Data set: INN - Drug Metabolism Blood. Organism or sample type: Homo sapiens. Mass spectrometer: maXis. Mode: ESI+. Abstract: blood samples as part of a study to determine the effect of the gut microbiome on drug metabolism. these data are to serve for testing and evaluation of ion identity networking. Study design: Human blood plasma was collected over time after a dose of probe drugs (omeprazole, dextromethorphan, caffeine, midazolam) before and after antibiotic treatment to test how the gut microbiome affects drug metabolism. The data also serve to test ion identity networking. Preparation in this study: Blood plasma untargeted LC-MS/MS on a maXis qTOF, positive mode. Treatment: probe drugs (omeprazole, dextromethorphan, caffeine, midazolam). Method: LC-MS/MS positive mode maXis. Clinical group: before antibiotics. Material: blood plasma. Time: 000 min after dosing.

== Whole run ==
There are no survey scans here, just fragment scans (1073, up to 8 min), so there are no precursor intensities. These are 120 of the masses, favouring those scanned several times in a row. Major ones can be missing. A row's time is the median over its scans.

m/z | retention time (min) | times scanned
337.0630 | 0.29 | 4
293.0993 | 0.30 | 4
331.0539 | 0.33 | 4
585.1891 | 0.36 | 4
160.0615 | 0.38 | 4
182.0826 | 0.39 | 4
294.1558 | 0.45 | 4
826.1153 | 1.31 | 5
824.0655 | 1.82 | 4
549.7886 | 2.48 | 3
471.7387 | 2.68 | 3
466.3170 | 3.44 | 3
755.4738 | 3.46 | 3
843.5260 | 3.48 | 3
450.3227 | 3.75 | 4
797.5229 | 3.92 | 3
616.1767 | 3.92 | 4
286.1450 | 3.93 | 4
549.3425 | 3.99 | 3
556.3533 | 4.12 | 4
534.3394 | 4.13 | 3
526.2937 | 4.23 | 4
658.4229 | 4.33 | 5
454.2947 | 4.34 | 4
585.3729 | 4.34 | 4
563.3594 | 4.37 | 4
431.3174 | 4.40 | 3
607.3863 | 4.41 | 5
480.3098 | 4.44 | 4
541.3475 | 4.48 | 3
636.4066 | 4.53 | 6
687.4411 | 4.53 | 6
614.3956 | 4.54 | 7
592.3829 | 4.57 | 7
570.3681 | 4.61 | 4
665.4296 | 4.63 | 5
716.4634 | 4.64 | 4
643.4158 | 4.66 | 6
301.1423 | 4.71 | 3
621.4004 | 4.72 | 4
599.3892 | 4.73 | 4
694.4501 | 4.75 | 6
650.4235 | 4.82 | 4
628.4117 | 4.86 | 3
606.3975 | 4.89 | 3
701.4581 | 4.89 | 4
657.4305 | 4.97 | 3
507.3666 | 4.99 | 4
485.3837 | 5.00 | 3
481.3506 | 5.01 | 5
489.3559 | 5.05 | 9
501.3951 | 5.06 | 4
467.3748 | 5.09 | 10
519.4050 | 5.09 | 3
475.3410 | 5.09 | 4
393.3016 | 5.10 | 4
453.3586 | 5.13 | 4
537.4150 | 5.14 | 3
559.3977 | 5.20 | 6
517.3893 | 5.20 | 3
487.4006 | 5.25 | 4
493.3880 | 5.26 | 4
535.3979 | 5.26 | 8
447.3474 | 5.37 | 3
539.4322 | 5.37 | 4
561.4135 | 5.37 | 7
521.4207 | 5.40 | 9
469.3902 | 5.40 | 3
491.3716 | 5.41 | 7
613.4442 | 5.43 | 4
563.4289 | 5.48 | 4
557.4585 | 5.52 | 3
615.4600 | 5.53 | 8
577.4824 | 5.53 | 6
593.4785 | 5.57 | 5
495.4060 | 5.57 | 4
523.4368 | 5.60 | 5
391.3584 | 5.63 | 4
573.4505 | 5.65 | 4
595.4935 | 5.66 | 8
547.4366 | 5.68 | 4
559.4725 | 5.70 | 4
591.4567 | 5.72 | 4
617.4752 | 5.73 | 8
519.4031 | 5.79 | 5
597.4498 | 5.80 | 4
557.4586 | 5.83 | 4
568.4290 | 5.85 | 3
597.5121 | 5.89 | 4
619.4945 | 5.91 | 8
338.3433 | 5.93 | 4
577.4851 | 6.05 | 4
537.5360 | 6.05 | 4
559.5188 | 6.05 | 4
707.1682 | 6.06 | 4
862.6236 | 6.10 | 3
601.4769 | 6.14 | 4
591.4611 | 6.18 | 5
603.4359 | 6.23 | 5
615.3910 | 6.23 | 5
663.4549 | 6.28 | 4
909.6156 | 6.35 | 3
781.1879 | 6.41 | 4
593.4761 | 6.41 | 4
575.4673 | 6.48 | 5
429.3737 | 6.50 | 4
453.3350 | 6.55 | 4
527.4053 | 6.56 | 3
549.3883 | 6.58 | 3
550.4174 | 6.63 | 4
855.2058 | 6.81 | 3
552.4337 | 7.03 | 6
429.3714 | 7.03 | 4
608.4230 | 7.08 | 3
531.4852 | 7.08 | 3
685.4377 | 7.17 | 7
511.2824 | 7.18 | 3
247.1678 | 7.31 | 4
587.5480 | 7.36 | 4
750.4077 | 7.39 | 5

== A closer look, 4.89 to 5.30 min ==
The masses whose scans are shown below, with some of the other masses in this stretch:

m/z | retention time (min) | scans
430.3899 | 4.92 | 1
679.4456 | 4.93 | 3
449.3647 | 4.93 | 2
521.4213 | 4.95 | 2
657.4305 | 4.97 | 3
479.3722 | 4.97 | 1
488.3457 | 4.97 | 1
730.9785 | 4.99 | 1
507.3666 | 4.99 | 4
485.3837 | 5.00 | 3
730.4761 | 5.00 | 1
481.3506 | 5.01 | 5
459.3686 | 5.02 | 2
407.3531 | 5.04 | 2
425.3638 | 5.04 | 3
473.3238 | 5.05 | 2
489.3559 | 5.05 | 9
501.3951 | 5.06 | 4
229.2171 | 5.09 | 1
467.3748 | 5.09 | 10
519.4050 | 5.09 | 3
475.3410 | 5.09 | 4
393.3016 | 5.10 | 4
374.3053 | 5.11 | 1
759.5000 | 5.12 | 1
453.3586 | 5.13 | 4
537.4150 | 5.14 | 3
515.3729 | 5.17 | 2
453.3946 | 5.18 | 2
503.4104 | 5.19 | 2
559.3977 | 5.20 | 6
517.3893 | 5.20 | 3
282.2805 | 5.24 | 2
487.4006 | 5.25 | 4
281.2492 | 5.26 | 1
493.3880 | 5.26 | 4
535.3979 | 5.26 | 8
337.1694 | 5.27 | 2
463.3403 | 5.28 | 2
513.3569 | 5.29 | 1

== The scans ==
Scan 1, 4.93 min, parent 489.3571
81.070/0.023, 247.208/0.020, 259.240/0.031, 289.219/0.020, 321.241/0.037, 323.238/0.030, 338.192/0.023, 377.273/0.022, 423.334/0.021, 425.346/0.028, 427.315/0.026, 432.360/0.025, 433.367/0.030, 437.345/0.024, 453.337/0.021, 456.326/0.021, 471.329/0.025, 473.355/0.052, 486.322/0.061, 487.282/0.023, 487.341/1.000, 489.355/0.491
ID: Tentative composition C30H49O5+. A better scan would help confirm this.

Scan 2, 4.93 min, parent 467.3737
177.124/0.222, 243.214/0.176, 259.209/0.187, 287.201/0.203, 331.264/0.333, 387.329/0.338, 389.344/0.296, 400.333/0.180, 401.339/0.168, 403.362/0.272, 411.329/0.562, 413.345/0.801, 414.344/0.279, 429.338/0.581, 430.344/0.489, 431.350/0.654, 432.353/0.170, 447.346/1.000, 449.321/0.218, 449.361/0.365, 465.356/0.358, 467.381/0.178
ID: Tentative composition C28H51O5+.

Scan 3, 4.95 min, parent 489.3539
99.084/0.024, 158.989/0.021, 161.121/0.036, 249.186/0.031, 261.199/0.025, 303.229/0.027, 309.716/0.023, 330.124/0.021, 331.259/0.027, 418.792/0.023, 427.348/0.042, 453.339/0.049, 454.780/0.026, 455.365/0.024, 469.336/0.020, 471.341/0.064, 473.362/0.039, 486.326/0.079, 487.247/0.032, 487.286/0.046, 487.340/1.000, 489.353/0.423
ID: The ion is C30H49O5+. A better scan would help confirm this.

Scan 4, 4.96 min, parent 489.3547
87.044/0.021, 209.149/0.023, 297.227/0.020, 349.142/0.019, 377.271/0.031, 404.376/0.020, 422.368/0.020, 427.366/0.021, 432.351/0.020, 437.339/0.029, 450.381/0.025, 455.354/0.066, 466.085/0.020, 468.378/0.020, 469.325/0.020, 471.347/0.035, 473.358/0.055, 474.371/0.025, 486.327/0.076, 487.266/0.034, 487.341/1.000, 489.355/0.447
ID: The ion is C30H49O5+. A better scan would help confirm this.

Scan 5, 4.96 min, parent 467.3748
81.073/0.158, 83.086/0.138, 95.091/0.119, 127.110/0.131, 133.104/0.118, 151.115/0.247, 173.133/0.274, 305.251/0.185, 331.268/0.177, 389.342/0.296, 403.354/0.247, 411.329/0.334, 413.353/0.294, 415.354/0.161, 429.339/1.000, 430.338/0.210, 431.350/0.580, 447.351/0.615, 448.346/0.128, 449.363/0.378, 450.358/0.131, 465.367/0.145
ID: Tentative composition C28H51O5+.

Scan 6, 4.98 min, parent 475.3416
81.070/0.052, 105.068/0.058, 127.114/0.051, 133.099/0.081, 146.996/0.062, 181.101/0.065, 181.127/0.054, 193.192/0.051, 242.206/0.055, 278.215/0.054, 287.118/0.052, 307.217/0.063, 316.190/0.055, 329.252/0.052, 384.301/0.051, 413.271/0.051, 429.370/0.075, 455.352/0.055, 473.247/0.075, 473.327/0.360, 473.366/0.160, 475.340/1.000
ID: Tentative composition C29H47O5+. A better scan would help confirm this.

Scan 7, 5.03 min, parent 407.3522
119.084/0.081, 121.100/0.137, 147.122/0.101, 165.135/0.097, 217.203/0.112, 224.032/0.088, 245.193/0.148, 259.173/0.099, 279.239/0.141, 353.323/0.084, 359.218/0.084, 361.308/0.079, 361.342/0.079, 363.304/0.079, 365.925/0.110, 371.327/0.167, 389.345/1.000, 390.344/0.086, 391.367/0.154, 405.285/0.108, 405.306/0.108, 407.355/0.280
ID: Tentative composition C26H47O3+.
Fragment ions: 119.084: C9H11+; 121.100: C9H13+; 353.323: C26H41+; 361.308: C24H41O2+; 361.342: C25H45O+; 371.327: C26H43O+; 389.345: C26H45O2+; 407.355: C26H47O3+ precursor

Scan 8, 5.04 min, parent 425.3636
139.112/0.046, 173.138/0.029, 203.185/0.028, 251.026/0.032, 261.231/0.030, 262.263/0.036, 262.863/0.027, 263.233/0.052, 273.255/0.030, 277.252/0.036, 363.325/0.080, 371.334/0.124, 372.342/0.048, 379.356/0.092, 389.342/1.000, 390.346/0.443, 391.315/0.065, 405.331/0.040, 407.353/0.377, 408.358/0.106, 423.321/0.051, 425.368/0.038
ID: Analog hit: PGE1 alcohol | CCCCCC(O)C=CC1C(O)CC(=O)C1CCCCCCCO | [M+H]+ | delta +84.0939 | +C6H12. Ion C26H49O4+, neutral C26H48O4. The formula is firmer than the structure.
Fragment ions: 363.325: C24H43O2+; 371.334: C26H43O+; 389.342: C26H45O2+; 407.353: C26H47O3+

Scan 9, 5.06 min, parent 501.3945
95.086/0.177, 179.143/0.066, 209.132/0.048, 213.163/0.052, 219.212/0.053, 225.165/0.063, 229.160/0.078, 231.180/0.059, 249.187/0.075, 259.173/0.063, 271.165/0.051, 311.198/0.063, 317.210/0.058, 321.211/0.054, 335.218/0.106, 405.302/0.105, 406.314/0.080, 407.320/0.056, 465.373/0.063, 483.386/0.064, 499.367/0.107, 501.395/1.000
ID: Tentative composition C32H53O4+.
Fragment ions: 95.086: C7H11+; 179.143: C12H19O+; 209.132: C16H17+; 213.163: C16H21+; 219.212: C16H27+; 225.165: C17H21+; 229.160: C16H21O+; 249.187: C16H25O2+; 317.210: C20H29O3+; 335.218: C20H31O4+; 405.302: C25H41O4+; 407.320: C25H43O4+; 465.373: C32H49O2+; 483.386: C32H51O3+; 501.395: C32H53O4+ precursor

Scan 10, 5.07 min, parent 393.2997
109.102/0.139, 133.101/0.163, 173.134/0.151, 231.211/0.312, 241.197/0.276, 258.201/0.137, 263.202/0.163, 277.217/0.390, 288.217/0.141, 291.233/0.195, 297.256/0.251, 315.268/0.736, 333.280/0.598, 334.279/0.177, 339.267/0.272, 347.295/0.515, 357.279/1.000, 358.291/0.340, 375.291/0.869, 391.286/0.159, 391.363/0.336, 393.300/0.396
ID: The ion is C24H41O4+.
Fragment ions: 109.102: C8H13+; 133.101: C10H13+; 173.134: C13H17+; 231.211: C17H27+; 263.202: C17H27O2+; 277.217: C18H29O2+; 291.233: C19H31O2+; 297.256: C22H33+; 315.268: C22H35O+; 333.280: C22H37O2+; 339.267: C24H35O+; 347.295: C23H39O2+; 357.279: C24H37O2+; 375.291: C24H39O3+; 393.300: C24H41O4+ precursor

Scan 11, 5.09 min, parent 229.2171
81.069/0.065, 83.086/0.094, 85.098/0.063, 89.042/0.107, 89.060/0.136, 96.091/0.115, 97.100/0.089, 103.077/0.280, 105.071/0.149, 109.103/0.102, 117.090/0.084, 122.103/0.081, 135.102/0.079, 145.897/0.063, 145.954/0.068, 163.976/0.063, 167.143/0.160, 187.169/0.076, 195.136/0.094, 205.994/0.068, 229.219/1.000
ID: The ion is C14H29O2+.
Fragment ions: 81.069: C6H9+; 83.086: C6H11+; 97.100: C7H13+; 103.077: C5H11O2+; 109.103: C8H13+; 117.090: C6H13O2+; 167.143: C11H19O+; 187.169: C11H23O2+; 229.219: C14H29O2+ precursor

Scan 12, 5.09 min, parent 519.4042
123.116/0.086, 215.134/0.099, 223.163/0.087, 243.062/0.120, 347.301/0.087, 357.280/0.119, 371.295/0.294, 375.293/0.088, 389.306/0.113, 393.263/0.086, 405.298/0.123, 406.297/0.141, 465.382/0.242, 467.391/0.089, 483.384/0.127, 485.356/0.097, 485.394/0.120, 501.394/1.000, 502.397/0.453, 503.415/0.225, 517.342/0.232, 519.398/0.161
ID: Likely formula C32H54O5 ([M+H]+, ion C32H55O5+). A better scan would help confirm this.
Fragment ions: 123.116: C9H15+; 357.280: C24H37O2+; 371.295: C25H39O2+; 375.293: C24H39O3+; 389.306: C25H41O3+; 393.263: C23H37O5+; 405.298: C25H41O4+; 483.384: C32H51O3+; 501.394: C32H53O4+

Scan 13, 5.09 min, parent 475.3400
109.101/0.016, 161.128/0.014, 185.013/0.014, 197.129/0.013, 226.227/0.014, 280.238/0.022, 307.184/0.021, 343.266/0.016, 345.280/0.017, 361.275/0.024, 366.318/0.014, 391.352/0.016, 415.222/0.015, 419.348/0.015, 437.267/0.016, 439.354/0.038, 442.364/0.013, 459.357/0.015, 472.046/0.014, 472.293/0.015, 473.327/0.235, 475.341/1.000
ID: Tentative composition C29H47O5+. A better scan would help confirm this.

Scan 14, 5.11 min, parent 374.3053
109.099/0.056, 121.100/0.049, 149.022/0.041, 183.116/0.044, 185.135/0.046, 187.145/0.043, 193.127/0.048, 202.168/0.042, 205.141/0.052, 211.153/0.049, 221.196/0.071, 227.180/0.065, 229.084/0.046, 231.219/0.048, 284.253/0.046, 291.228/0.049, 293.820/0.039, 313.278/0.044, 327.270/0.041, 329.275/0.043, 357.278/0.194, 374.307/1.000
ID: Tentative composition C24H40NO2+.

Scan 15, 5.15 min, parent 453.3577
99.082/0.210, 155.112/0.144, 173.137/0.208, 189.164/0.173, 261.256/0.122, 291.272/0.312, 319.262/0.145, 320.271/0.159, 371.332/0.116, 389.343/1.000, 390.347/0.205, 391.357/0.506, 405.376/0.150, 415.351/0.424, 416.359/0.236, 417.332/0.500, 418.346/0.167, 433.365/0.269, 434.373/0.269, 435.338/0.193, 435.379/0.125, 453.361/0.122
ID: Tentative composition C27H49O5+.
Fragment ions: 99.082: C6H11O+; 189.164: C14H21+; 261.256: C19H33+; 319.262: C21H35O2+; 371.332: C26H43O+; 389.343: C26H45O2+; 391.357: C26H47O2+; 417.332: C27H45O3+

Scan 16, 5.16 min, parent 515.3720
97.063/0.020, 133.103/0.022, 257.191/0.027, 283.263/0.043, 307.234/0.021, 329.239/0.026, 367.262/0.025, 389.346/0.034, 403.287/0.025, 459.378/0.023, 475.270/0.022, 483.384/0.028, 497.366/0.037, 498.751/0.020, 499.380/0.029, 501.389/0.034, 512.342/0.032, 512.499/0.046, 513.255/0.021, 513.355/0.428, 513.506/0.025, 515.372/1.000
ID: Tentative composition C30H52NaO5+. This ion alone may not settle the call.

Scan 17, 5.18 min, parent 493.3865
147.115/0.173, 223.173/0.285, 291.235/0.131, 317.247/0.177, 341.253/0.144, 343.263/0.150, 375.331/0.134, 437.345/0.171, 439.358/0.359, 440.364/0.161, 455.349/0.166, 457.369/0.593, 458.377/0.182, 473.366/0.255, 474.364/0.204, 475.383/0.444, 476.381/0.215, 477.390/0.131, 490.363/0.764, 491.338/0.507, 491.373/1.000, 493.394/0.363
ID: Tentative composition C30H53O5+. A better scan would help confirm this.

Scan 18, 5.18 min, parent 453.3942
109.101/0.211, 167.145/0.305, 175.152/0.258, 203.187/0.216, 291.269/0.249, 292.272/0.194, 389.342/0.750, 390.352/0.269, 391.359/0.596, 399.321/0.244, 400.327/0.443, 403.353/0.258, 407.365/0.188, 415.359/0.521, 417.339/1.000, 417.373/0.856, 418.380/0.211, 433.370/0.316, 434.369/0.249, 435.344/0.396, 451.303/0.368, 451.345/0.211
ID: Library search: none. No formula scored well. Losses from the precursor: 2 H2O to 417.373.

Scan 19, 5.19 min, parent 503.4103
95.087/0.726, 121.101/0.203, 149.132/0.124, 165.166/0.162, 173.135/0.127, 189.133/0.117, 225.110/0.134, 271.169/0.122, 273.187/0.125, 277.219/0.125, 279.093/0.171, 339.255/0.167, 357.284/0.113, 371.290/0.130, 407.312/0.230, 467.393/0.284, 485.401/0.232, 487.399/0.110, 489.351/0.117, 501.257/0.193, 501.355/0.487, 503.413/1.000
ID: Tentative composition C32H55O4+.

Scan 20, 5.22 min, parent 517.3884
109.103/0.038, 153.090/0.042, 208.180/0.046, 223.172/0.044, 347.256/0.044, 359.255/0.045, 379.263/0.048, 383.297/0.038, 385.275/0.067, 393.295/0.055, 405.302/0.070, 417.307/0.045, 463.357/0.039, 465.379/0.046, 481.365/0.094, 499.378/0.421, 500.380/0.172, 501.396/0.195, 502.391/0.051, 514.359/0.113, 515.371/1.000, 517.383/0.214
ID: Tentative composition C32H53O5+. A better scan would help confirm this.

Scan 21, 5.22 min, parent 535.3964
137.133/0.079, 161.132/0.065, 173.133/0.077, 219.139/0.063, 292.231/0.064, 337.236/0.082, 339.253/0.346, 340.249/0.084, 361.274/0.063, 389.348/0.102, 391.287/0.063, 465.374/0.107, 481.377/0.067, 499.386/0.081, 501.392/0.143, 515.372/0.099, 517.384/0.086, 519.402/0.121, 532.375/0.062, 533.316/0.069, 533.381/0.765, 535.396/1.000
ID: Tentative composition C32H55O6+. A better scan would help confirm this.

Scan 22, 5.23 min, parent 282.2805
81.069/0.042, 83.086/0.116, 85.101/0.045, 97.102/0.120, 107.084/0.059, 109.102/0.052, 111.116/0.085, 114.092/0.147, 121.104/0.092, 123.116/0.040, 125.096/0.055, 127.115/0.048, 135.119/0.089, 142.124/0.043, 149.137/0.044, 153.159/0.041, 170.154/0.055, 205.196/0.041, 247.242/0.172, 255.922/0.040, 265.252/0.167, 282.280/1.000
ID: A weak lead: FA 18:1 amide, C18H35NO, [M+H]+.
Fragment ions: 81.069: C6H9+; 83.086: C6H11+; 85.101: C6H13+; 97.102: C7H13+; 107.084: C8H11+; 109.102: C8H13+; 111.116: C8H15+; 114.092: C6H12NO+; 123.116: C9H15+; 125.096: C8H13O+; 135.119: C10H15+; 142.124: C8H16NO+; 170.154: C10H20NO+; 205.196: C15H25+; 247.242: C18H31+; 265.252: C18H33O+; 282.280: C18H36NO+ precursor

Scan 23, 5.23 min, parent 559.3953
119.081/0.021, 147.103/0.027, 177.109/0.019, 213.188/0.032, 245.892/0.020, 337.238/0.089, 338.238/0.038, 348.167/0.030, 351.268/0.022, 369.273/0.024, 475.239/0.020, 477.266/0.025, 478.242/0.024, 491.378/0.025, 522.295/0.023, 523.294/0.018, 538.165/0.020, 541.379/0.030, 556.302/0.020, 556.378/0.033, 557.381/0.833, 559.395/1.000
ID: Tentative composition C32H56NaO6+. This ion alone may not settle the call.

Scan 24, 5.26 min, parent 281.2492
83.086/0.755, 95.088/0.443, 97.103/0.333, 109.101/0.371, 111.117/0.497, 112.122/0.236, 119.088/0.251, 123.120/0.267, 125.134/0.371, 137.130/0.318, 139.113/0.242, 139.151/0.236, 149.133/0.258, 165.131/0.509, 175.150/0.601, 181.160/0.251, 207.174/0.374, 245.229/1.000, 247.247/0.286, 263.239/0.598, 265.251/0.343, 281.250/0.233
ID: The ion is C18H33O2+. May be an in-source fragment.

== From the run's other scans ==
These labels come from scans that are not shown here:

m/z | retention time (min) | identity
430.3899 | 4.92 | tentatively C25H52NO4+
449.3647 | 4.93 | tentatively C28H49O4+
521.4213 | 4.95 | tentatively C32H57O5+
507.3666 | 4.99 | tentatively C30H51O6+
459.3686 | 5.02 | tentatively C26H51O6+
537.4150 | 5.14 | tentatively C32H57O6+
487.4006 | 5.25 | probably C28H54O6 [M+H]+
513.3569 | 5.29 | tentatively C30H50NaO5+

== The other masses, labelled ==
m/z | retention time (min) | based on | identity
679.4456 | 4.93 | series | likely an ethoxylated polymer, in a series with steps of C2H4O
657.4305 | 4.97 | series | likely an ethoxylated polymer, in a series with steps of C2H4O
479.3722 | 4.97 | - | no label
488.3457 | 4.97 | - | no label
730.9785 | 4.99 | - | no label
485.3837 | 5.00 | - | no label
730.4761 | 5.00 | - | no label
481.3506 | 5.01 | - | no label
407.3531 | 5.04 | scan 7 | tentatively C26H47O3+
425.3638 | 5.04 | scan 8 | probably C26H48O4 [M+H]+
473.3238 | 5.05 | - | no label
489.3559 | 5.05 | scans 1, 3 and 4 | tentatively C30H49O5+
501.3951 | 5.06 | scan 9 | tentatively C32H53O4+
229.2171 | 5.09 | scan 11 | C14H29O2+
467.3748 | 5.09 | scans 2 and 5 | tentatively C28H51O5+
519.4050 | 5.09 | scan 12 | probably C32H54O5 [M+H]+
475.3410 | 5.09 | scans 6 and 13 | tentatively C29H47O5+
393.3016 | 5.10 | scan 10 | C24H41O4+
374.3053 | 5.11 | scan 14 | tentatively C24H40NO2+
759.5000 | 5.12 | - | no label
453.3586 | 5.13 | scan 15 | tentatively C27H49O5+
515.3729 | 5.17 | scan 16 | tentatively C30H52NaO5+
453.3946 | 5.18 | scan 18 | no label
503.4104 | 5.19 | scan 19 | tentatively C32H55O4+
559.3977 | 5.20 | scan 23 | tentatively C32H56NaO6+
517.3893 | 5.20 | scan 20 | tentatively C32H53O5+
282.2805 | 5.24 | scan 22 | tentatively FA 18:1 amide, C18H35NO [M+H]+, usually a lab contaminant
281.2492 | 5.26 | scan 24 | probably C18H33O2+
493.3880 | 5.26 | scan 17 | tentatively C30H53O5+
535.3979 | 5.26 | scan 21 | tentatively C32H55O6+
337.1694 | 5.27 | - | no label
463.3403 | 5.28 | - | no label